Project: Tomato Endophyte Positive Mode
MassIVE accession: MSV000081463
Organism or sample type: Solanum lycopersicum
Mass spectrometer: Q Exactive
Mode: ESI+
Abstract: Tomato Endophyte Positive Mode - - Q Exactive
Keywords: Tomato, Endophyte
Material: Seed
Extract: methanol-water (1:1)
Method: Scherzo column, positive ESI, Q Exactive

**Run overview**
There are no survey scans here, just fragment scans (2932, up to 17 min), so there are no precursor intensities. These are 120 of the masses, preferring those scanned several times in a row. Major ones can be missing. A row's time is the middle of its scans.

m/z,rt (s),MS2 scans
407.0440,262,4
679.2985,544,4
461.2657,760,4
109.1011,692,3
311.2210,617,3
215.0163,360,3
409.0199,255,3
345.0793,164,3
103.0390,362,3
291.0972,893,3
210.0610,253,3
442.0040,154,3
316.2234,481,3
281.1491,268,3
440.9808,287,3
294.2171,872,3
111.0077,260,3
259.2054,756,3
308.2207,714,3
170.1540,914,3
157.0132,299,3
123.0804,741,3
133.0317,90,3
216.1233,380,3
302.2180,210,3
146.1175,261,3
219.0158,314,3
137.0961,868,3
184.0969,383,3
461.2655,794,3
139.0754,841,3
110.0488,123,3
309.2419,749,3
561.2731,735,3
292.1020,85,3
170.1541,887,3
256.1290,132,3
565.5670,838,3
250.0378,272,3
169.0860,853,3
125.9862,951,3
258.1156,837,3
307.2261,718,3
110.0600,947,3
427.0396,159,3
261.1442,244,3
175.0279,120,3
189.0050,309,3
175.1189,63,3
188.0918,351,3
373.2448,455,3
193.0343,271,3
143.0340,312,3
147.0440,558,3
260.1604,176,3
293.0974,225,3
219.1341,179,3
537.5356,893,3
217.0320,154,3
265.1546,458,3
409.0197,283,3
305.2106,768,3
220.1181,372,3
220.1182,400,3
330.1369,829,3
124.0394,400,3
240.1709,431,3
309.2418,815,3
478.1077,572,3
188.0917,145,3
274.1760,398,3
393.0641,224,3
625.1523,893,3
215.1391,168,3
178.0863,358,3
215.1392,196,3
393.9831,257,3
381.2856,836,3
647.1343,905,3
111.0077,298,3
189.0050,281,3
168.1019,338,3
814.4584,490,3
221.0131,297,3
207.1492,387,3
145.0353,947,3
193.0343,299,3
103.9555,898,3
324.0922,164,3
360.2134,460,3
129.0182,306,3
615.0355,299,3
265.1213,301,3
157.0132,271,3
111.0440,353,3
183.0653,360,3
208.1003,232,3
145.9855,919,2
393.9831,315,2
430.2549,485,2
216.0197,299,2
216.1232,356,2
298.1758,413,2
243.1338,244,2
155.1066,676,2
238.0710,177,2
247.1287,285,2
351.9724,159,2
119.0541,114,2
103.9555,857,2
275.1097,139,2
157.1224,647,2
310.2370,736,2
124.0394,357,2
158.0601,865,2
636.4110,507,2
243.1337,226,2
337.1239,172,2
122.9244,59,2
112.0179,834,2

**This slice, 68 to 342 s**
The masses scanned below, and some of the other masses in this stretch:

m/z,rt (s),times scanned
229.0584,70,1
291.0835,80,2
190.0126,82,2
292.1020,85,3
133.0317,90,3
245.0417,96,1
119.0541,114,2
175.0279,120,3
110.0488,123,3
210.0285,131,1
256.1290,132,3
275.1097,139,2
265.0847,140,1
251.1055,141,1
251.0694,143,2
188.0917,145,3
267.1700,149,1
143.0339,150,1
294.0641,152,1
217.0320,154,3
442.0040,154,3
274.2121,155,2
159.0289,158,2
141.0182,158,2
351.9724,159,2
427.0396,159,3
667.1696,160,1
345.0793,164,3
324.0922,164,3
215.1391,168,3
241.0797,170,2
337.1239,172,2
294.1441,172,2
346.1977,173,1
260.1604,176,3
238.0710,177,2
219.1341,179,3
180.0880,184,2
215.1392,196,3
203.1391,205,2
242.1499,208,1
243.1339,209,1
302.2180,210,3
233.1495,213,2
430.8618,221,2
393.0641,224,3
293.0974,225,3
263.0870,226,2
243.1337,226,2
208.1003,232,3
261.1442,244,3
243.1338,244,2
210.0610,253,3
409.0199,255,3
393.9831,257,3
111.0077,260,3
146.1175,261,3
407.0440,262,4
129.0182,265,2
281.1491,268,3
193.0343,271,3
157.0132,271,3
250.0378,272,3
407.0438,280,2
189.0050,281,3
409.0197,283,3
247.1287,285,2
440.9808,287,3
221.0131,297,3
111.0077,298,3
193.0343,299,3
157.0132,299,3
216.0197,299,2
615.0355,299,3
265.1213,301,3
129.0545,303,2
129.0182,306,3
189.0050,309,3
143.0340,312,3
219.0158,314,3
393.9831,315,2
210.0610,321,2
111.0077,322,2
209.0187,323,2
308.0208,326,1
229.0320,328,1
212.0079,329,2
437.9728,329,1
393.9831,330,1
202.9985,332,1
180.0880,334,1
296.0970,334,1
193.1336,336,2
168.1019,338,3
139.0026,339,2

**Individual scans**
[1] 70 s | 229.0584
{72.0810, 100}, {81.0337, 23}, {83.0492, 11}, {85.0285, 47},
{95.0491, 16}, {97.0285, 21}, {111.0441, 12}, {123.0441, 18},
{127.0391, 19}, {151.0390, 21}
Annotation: Ion C7H14KN2O4+, likely [M+K]+ of C7H14N2O4; structure open. Likely class: Carboxylic acids and derivatives. Another ion of the same compound would help confirm this.
Peak formulas, by exact mass:
72.0810 = C4H10N+
81.0337 = C5H5O+
83.0492 = C5H7O+
85.0285 = C4H5O2+
95.0491 = C6H7O+
97.0285 = C5H5O2+
111.0441 = C6H7O2+
123.0441 = C7H7O2+
127.0391 = C6H7O3+

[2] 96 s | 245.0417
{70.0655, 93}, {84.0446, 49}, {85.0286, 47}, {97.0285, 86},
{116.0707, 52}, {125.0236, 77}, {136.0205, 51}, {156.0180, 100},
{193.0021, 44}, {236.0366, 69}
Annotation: Low-mass fragments fit 125.0236 C6H5O3+, 116.0707 C5H10NO2+, 97.0285 C5H5O2+, 85.0286 C4H5O2+, 84.0446 C4H6NO+. Commonly read as 84.0446 (glutamate or glutamine fragment), though other structures fit.

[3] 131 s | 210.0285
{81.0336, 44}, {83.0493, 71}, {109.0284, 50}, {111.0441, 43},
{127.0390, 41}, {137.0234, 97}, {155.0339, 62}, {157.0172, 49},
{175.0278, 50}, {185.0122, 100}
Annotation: No confident match or formula.

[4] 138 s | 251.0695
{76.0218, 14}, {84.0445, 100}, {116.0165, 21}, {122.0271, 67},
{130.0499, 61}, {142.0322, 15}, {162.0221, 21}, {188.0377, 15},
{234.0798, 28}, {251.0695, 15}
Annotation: Tentative: gamma-Glutamylcysteine (C8H14N2O5S, [M+H]+), NC(CCC(=O)NC(CS)C(=O)O)C(=O)O, or a close isomer. Compound class: Organic acids and derivatives > Carboxylic acids and derivatives.
Peak formulas, by exact mass:
76.0218 = C2H6NS+
84.0445 = C4H6NO+
122.0271 = C3H8NO2S+
130.0499 = C5H8NO3+
142.0322 = C6H8NOS+
188.0377 = C7H10NO3S+ (loss of CH5NO2)
251.0695 = C8H15N2O5S+ (precursor)

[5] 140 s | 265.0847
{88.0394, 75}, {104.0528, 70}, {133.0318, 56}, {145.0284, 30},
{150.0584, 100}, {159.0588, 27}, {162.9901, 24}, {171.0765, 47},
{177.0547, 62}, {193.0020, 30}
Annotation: Tentatively Asp-Met, CSCCC(NC(=O)C(N)CC(=O)O)C(=O)O or a related isomer (C9H16N2O5S, [M+H]+).
Peak formulas, by exact mass:
88.0394 = C3H6NO2+
104.0528 = C4H10NS+
133.0318 = C5H9O2S+
145.0284 = C9H5O2+
150.0584 = C5H12NO2S+
159.0588 = C6H11N2OS+
171.0765 = C7H11N2O3+ (loss of C2H6O2S)

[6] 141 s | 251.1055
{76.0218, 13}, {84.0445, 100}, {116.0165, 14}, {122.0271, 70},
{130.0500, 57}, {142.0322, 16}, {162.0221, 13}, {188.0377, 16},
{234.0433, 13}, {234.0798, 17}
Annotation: Formula only (level 4): C9H18N2O4S, [M+H]+.
Peak formulas, by exact mass:
76.0218 = C2H6NS+
84.0445 = C4H6NO+
116.0165 = C4H6NOS+
122.0271 = C3H8NO2S+
130.0500 = C5H8NO3+
142.0322 = C6H8NOS+
162.0221 = C5H8NO3S+ (loss of C4H11NO)
188.0377 = C7H10NO3S+
234.0798 = C9H16NO4S+ (loss of NH3)

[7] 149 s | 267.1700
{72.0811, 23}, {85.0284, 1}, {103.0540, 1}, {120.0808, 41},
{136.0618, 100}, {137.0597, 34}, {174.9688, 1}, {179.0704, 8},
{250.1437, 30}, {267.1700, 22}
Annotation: Ion C14H23N2O3+, likely [M+H]+ of C14H22N2O3; structure open.
Chance of each structure for C14H22N2O3 [M+H]+:
0.58 COc1cc(CCC(=O)NCCCCN)ccc1O
0.42 none of these
Peak formulas, by exact mass:
72.0811 = C4H10N+
120.0808 = C8H10N+
137.0597 = C8H9O2+
179.0704 = C10H11O3+ (loss of C4H12N2)
250.1437 = C14H20NO3+ (loss of NH3)
267.1700 = C14H23N2O3+ (precursor)

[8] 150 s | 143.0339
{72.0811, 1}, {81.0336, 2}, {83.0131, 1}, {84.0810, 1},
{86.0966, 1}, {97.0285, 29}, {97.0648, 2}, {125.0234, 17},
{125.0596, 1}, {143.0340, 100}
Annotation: Ion C6H7O4+, likely [M+H]+ of C6H6O4; structure open.
Peak formulas, by exact mass:
81.0336 = C5H5O+ (loss of CH2O3)
83.0131 = C4H3O2+ (loss of C2H4O2)
97.0285 = C5H5O2+ (loss of CH2O2)
125.0234 = C6H5O3+ (loss of H2O)
143.0340 = C6H7O4+ (precursor)

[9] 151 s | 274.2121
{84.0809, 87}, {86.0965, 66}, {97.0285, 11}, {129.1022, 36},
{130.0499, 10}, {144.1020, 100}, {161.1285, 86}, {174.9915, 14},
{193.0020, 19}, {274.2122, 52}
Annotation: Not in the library, but it fragments like Lysyl-Isoleucine (CCC(C)C(NC(=O)C(N)CCCCN)C(=O)O) offset by +14.0157 = +CH2. Likely C13H27N3O3, observed as [M+H]+. Treat the relationship as a lead only.
Peak formulas, by exact mass:
84.0809 = C5H10N+
86.0965 = C5H12N+
97.0285 = C5H5O2+
129.1022 = C6H13N2O+
130.0499 = C5H8NO3+
144.1020 = C7H14NO2+
161.1285 = C7H17N2O2+
274.2122 = C13H28N3O3+ (precursor)

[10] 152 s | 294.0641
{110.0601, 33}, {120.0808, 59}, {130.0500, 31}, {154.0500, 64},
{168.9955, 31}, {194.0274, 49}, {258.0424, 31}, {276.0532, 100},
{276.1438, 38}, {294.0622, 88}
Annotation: Neutral losses: H2O to 276.0532, 2 H2O to 258.0424. Formula candidates: C10H16NO7S+, score 0.90. Assuming C10H16NO7S+: assigned product ions: 276.0532 C10H14NO6S+, 258.0424 C10H12NO5S+, 194.0274 C9H8NO2S+, 168.9955 C7H5O3S+, 154.0500 C7H8NO3+, 130.0500 C5H8NO3+, 120.0808 C8H10N+, 110.0601 C6H8NO+.

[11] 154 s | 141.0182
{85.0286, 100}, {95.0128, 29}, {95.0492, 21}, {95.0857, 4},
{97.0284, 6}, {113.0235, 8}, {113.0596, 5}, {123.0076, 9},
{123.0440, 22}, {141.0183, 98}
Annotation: Ion formula C6H5O4+; adduct and structure open.
Chance of each structure for C6H4O4 [M+H]+:
0.18 3,5-dihydroxycyclohexa-3,5-diene-1,2-dione, O=C1C=C(O)C=C(O)C1=O
0.04 Plantarone, O=c1cc2oc(c1)OOC2
0.78 none of these
Peak formulas, by exact mass:
85.0286 = C4H5O2+ (loss of C2O2)
95.0128 = C5H3O2+ (loss of CH2O2)
97.0284 = C5H5O2+ (loss of CO2)
113.0235 = C5H5O3+ (loss of CO)
141.0183 = C6H5O4+ (precursor)

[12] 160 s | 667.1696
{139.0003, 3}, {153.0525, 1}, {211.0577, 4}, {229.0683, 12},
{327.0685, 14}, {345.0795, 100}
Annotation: Ion C24H36NaO20+, likely [2M+Na]+ of C12H18O10; structure open. Another ion of the same compound would help confirm this.
Peak formulas, by exact mass:
211.0577 = C8H12NaO5+
229.0683 = C8H14NaO6+
327.0685 = C12H16NaO9+
345.0795 = C12H18NaO10+

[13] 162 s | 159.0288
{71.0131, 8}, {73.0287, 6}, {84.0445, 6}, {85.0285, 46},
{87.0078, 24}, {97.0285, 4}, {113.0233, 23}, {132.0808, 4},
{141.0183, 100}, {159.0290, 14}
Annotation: Ion formula C6H7O5+; adduct and structure open.
Peak formulas, by exact mass:
71.0131 = C3H3O2+ (loss of C3H4O3)
73.0287 = C3H5O2+ (loss of C3H2O3)
85.0285 = C4H5O2+ (loss of C2H2O3)
87.0078 = C3H3O3+ (loss of C3H4O2)
113.0233 = C5H5O3+ (loss of CH2O2)
141.0183 = C6H5O4+ (loss of H2O)
159.0290 = C6H7O5+ (precursor)

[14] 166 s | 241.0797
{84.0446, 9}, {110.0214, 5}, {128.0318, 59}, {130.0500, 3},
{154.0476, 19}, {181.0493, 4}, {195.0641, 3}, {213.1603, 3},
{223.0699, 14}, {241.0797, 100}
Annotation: Ion C8H14N2NaO5+, likely [M+Na]+ of C8H14N2O5; structure open.
Peak formulas, by exact mass:
84.0446 = C4H6NO+
110.0214 = C3H5NNaO2+
128.0318 = C3H7NNaO3+
130.0500 = C5H8NO3+
154.0476 = C5H9NNaO3+ (loss of C3H5NO2)
223.0699 = C8H12N2NaO4+ (loss of H2O)
241.0797 = C8H14N2NaO5+ (precursor)

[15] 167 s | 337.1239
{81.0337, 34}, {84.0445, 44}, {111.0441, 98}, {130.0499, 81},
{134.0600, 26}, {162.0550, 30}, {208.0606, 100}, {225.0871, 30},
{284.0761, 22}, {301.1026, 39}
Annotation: Ion C12H21N2O9+, likely [M+H]+ of C12H20N2O9; structure open.
Peak formulas, by exact mass:
81.0337 = C5H5O+
84.0445 = C4H6NO+
111.0441 = C6H7O2+
130.0499 = C5H8NO3+
134.0600 = C8H8NO+
162.0550 = C9H8NO2+
208.0606 = C10H10NO4+
225.0871 = C10H13N2O4+
284.0761 = C12H14NO7+ (loss of 2 H2O + NH3)
301.1026 = C12H17N2O7+ (loss of 2 H2O)

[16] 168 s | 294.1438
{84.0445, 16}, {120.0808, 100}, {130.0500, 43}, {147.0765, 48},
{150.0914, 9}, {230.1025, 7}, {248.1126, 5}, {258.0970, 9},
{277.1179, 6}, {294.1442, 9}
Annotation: [M+H]+ of C14H19N3O4. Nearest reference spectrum Phe-Gln, NC(=O)CCC(NC(=O)C(N)Cc1ccccc1)C(=O)O; the fit is partial, so an isomer is as likely.
Peak formulas, by exact mass:
84.0445 = C4H6NO+
120.0808 = C8H10N+
130.0500 = C5H8NO3+
147.0765 = C5H11N2O3+
277.1179 = C14H17N2O4+ (loss of NH3)
294.1442 = C14H20N3O4+ (precursor)

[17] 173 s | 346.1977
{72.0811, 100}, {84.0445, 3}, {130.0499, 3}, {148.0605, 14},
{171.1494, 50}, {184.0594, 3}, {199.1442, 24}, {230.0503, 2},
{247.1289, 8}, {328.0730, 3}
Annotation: Ion C15H28N3O6+, likely [M+H]+ of C15H27N3O6; structure open. Likely class: Polypeptides.
Chance of each structure for C15H27N3O6 [M+H]+:
0.55 Val-Val-Glu, CC(C)C(N)C(=O)NC(C(=O)NC(CCC(=O)O)C(=O)O)C(C)C
0.45 none of these
Peak formulas, by exact mass:
72.0811 = C4H10N+
148.0605 = C5H10NO4+
171.1494 = C9H19N2O+
199.1442 = C10H19N2O2+
247.1289 = C10H19N2O5+ (loss of C5H9NO)

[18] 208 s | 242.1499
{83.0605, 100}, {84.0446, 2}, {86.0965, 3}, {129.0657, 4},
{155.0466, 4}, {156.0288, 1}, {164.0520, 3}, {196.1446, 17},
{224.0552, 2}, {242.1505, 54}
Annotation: Ion formula C11H20N3O3+; adduct and structure open. Likely class: Carboxylic acids and derivatives.
Peak formulas, by exact mass:
83.0605 = C4H7N2+
196.1446 = C10H18N3O+ (loss of CH2O2)
242.1505 = C11H20N3O3+ (precursor)

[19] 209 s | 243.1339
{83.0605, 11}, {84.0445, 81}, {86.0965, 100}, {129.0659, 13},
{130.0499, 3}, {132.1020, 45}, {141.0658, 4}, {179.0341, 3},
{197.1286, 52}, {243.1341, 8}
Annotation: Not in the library, but it fragments like Pyroglutamylvaline (CC(C)C(NC(=O)C1CCC(=O)N1)C(=O)O) offset by +14.0157 = +CH2. Likely C11H18N2O4, observed as [M+H]+. Most simply one more CH2 (methylated form or homolog), position undetermined. The scaffold is a hypothesis.
Peak formulas, by exact mass:
84.0445 = C4H6NO+
86.0965 = C5H12N+
129.0659 = C5H9N2O2+
132.1020 = C6H14NO2+
197.1286 = C10H17N2O2+ (loss of CH2O2)
243.1341 = C11H19N2O4+ (precursor)

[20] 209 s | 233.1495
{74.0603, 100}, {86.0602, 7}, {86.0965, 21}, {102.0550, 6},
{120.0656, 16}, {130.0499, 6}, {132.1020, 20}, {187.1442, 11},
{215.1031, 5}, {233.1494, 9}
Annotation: Ion C10H21N2O4+, likely [M+H]+ of C10H20N2O4; structure open. Likely class: Carboxylic acids and derivatives.
Peak formulas, by exact mass:
74.0603 = C3H8NO+
86.0602 = C4H8NO+
86.0965 = C5H12N+
102.0550 = C4H8NO2+
120.0656 = C4H10NO3+
130.0499 = C5H8NO3+
132.1020 = C6H14NO2+
187.1442 = C9H19N2O2+ (loss of CH2O2)
233.1494 = C10H21N2O4+ (precursor)

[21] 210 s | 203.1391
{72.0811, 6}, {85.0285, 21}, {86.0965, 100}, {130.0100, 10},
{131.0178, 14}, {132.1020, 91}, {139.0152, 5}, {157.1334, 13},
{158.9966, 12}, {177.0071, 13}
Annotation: Ion C9H19N2O3+, likely [M+H]+ of C9H18N2O3; structure open. Likely class: Carboxylic acids and derivatives.
Peak formulas, by exact mass:
72.0811 = C4H10N+
85.0285 = C4H5O2+
86.0965 = C5H12N+
132.1020 = C6H14NO2+ (loss of C3H5NO)
157.1334 = C8H17N2O+ (loss of CH2O2)

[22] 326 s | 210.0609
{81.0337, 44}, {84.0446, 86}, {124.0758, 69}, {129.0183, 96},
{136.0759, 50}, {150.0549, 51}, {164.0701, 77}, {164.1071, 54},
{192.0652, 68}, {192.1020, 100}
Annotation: Ion formula C6H12NO7+; adduct and structure open.

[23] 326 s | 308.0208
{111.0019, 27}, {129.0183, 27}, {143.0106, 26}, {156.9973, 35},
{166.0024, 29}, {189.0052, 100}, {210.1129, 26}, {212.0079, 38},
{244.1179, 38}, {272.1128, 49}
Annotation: Likely calcium adduct ion: CaC9H15NO6Cl+.

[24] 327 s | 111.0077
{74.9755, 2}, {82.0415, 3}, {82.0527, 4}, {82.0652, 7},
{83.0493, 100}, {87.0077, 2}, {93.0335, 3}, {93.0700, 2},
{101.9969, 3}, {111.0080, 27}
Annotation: Ion formula C5H3O3+; adduct and structure open. May be an in-source fragment.

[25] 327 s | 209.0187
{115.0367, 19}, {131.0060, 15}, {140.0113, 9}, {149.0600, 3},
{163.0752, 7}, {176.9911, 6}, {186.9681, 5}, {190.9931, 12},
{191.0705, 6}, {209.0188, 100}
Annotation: Ion C4H11NaO6P+, likely [M+Na]+ of C4H11O6P; structure open.

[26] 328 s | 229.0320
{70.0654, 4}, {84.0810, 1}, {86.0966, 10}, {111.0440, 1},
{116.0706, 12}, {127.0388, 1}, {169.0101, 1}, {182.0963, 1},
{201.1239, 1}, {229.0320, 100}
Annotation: Low-mass fragments fit 127.0388 C6H7O3+. Formula candidates: C5H13N2O4S2+, score 0.20.

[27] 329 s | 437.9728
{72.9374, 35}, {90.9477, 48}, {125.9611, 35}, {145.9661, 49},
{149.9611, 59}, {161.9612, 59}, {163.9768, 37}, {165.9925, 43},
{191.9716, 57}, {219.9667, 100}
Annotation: Likely inorganic or metal-containing ion.

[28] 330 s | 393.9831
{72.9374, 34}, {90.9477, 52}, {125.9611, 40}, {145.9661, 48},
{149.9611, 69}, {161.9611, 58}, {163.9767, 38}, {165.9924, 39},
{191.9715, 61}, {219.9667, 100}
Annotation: Likely inorganic or metal-containing ion.

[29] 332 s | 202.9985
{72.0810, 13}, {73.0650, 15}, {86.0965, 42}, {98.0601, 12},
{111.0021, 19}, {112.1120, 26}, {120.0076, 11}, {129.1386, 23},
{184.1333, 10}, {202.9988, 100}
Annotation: Unassigned.

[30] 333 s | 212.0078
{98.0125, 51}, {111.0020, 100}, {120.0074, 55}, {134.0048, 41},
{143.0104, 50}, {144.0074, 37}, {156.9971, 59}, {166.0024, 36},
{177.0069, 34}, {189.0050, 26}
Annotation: Neutral losses: CH2O2 to 166.0024.

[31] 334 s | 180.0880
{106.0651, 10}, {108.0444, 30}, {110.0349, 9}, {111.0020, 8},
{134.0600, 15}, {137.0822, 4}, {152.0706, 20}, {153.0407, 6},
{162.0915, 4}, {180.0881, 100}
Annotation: Ion C7H10N5O+, likely [M+H]+ of C7H9N5O; structure open.

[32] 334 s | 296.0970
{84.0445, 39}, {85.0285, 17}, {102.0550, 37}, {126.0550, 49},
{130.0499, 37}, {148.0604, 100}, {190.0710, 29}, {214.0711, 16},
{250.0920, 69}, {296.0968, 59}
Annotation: Ion C10H18NO9+, likely [M+H]+ of C10H17NO9; structure open. Likely class: Carboxylic acids and derivatives.
Chance of each structure for C10H17NO9 [M+H]+:
0.17 O=C(O)CCC(NCC(O)C(O)C(O)C(=O)O)C(=O)O (in silico)
0.83 none of these
Peak formulas, by exact mass:
84.0445 = C4H6NO+
85.0285 = C4H5O2+
102.0550 = C4H8NO2+
126.0550 = C6H8NO2+
130.0499 = C5H8NO3+
148.0604 = C5H10NO4+
190.0710 = C7H12NO5+
214.0711 = C9H12NO5+
250.0920 = C9H16NO7+ (loss of CH2O2)
296.0968 = C10H18NO9+ (precursor)

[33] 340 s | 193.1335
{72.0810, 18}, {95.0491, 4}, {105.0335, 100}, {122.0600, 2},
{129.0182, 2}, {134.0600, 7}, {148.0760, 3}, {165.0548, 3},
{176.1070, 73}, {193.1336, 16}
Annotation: [M+H]+ of C11H16N2O; best candidate, uncertain: Aminobutyl benzamide, NCCCCNC(=O)c1ccccc1. Likely class: Benzene and substituted derivatives.
Chance of each structure for C11H16N2O [M+H]+:
0.68 Aminobutyl benzamide, NCCCCNC(=O)c1ccccc1
0.32 none of these
Peak formulas, by exact mass:
72.0810 = C4H10N+
105.0335 = C7H5O+ (loss of C4H12N2)
134.0600 = C8H8NO+ (loss of C3H9N)
176.1070 = C11H14NO+ (loss of NH3)
193.1336 = C11H17N2O+ (precursor)

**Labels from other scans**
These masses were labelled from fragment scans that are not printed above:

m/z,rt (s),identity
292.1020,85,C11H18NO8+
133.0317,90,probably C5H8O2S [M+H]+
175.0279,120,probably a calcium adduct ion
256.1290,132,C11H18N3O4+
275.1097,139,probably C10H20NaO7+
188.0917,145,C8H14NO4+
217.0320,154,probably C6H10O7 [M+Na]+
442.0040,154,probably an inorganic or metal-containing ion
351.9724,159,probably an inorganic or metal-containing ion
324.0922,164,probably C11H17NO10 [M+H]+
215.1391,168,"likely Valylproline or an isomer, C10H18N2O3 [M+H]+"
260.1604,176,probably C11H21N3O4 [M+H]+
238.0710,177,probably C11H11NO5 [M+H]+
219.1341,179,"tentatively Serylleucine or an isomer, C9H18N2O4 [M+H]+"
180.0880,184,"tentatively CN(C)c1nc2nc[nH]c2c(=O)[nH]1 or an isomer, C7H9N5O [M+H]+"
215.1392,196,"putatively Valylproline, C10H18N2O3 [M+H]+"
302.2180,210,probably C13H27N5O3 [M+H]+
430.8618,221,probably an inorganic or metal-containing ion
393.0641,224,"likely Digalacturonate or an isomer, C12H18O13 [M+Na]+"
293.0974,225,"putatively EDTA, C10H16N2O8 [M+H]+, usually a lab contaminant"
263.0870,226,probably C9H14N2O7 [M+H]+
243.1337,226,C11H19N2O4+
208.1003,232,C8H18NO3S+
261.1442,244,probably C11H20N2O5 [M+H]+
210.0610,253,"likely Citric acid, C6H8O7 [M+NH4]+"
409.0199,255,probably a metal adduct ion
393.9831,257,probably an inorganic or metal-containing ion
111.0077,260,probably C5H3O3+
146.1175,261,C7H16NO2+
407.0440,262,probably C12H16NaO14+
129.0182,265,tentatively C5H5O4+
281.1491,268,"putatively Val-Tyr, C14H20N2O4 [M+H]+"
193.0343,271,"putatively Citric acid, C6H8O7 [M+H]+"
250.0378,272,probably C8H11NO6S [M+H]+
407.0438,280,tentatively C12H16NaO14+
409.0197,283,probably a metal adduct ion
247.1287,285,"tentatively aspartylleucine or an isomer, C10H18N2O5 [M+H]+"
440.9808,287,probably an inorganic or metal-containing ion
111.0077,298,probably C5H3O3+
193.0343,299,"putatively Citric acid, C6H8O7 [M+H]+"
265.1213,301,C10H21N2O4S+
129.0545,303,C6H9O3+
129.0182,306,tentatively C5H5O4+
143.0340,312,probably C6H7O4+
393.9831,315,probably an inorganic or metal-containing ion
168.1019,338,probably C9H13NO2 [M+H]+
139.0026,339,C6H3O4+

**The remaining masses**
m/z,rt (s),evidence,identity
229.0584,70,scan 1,probably C7H14N2O4 [M+K]+
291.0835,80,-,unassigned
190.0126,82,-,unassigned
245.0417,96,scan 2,unassigned
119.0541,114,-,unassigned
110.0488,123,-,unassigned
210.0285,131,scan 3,unassigned
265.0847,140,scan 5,"tentatively Asp-Met or an isomer, C9H16N2O5S [M+H]+"
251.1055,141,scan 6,probably C9H18N2O4S [M+H]+
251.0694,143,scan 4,"tentatively gamma-Glutamylcysteine or an isomer, C8H14N2O5S [M+H]+"
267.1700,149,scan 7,probably C14H22N2O3 [M+H]+
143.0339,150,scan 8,probably C6H6O4 [M+H]+
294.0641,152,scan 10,unassigned
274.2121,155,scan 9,probably C13H27N3O3 [M+H]+
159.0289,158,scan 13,C6H7O5+
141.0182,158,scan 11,C6H5O4+
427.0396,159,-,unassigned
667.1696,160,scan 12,probably C12H18O10 [2M+Na]+
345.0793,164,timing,probably [M+Na]+ of the molecule that gives 667.1696 (C12H18O10)
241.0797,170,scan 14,probably C8H14N2O5 [M+Na]+
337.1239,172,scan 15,probably C12H20N2O9 [M+H]+
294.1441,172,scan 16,"tentatively Phe-Gln or an isomer, C14H19N3O4 [M+H]+"
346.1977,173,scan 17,probably C15H27N3O6 [M+H]+
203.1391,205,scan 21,probably C9H18N2O3 [M+H]+
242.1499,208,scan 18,C11H20N3O3+
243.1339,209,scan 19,probably C11H18N2O4 [M+H]+
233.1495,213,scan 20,probably C10H20N2O4 [M+H]+
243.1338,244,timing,probably [M+H-H2O]+ of the molecule that gives 261.1442 (C11H20N2O5)
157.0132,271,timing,probably [M+H-2H2O]+ of the molecule that gives 193.0343 (putatively Citric acid)
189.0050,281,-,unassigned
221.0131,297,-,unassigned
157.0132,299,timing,probably [M+H-2H2O]+ of the molecule that gives 193.0343 (putatively Citric acid)
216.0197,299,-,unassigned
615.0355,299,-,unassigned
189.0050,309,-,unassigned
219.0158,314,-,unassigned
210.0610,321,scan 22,probably C6H12NO7+
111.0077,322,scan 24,probably C5H3O3+
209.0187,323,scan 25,probably C4H11O6P [M+Na]+
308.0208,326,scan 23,probably a calcium adduct ion
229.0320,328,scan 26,unassigned
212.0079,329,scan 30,unassigned
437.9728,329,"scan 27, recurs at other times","probably an inorganic or metal-containing ion (perhaps background, or a peak's tail)"
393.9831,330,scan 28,probably an inorganic or metal-containing ion
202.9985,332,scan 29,unassigned
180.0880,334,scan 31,probably C7H9N5O [M+H]+
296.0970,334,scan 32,probably C10H17NO9 [M+H]+
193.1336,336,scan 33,"tentatively Aminobutyl benzamide, C11H16N2O [M+H]+"

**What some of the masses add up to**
- At 160 s, 2 masses probably come from one molecule, C12H18O10: 667.1696 [2M+Na]+ and 345.0793 [M+Na]+.
- At 244 s, 2 masses probably come from one molecule, C11H20N2O5: 261.1442 [M+H]+ and 243.1338 [M+H-H2O]+.
- At 271 s, 2 masses probably come from one molecule, putatively Citric acid (C6H8O7): 193.0343 [M+H]+ and 157.0132 [M+H-2H2O]+.
- At 299 s, 2 masses probably come from one molecule, putatively Citric acid (C6H8O7): 193.0343 [M+H]+ and 157.0132 [M+H-2H2O]+.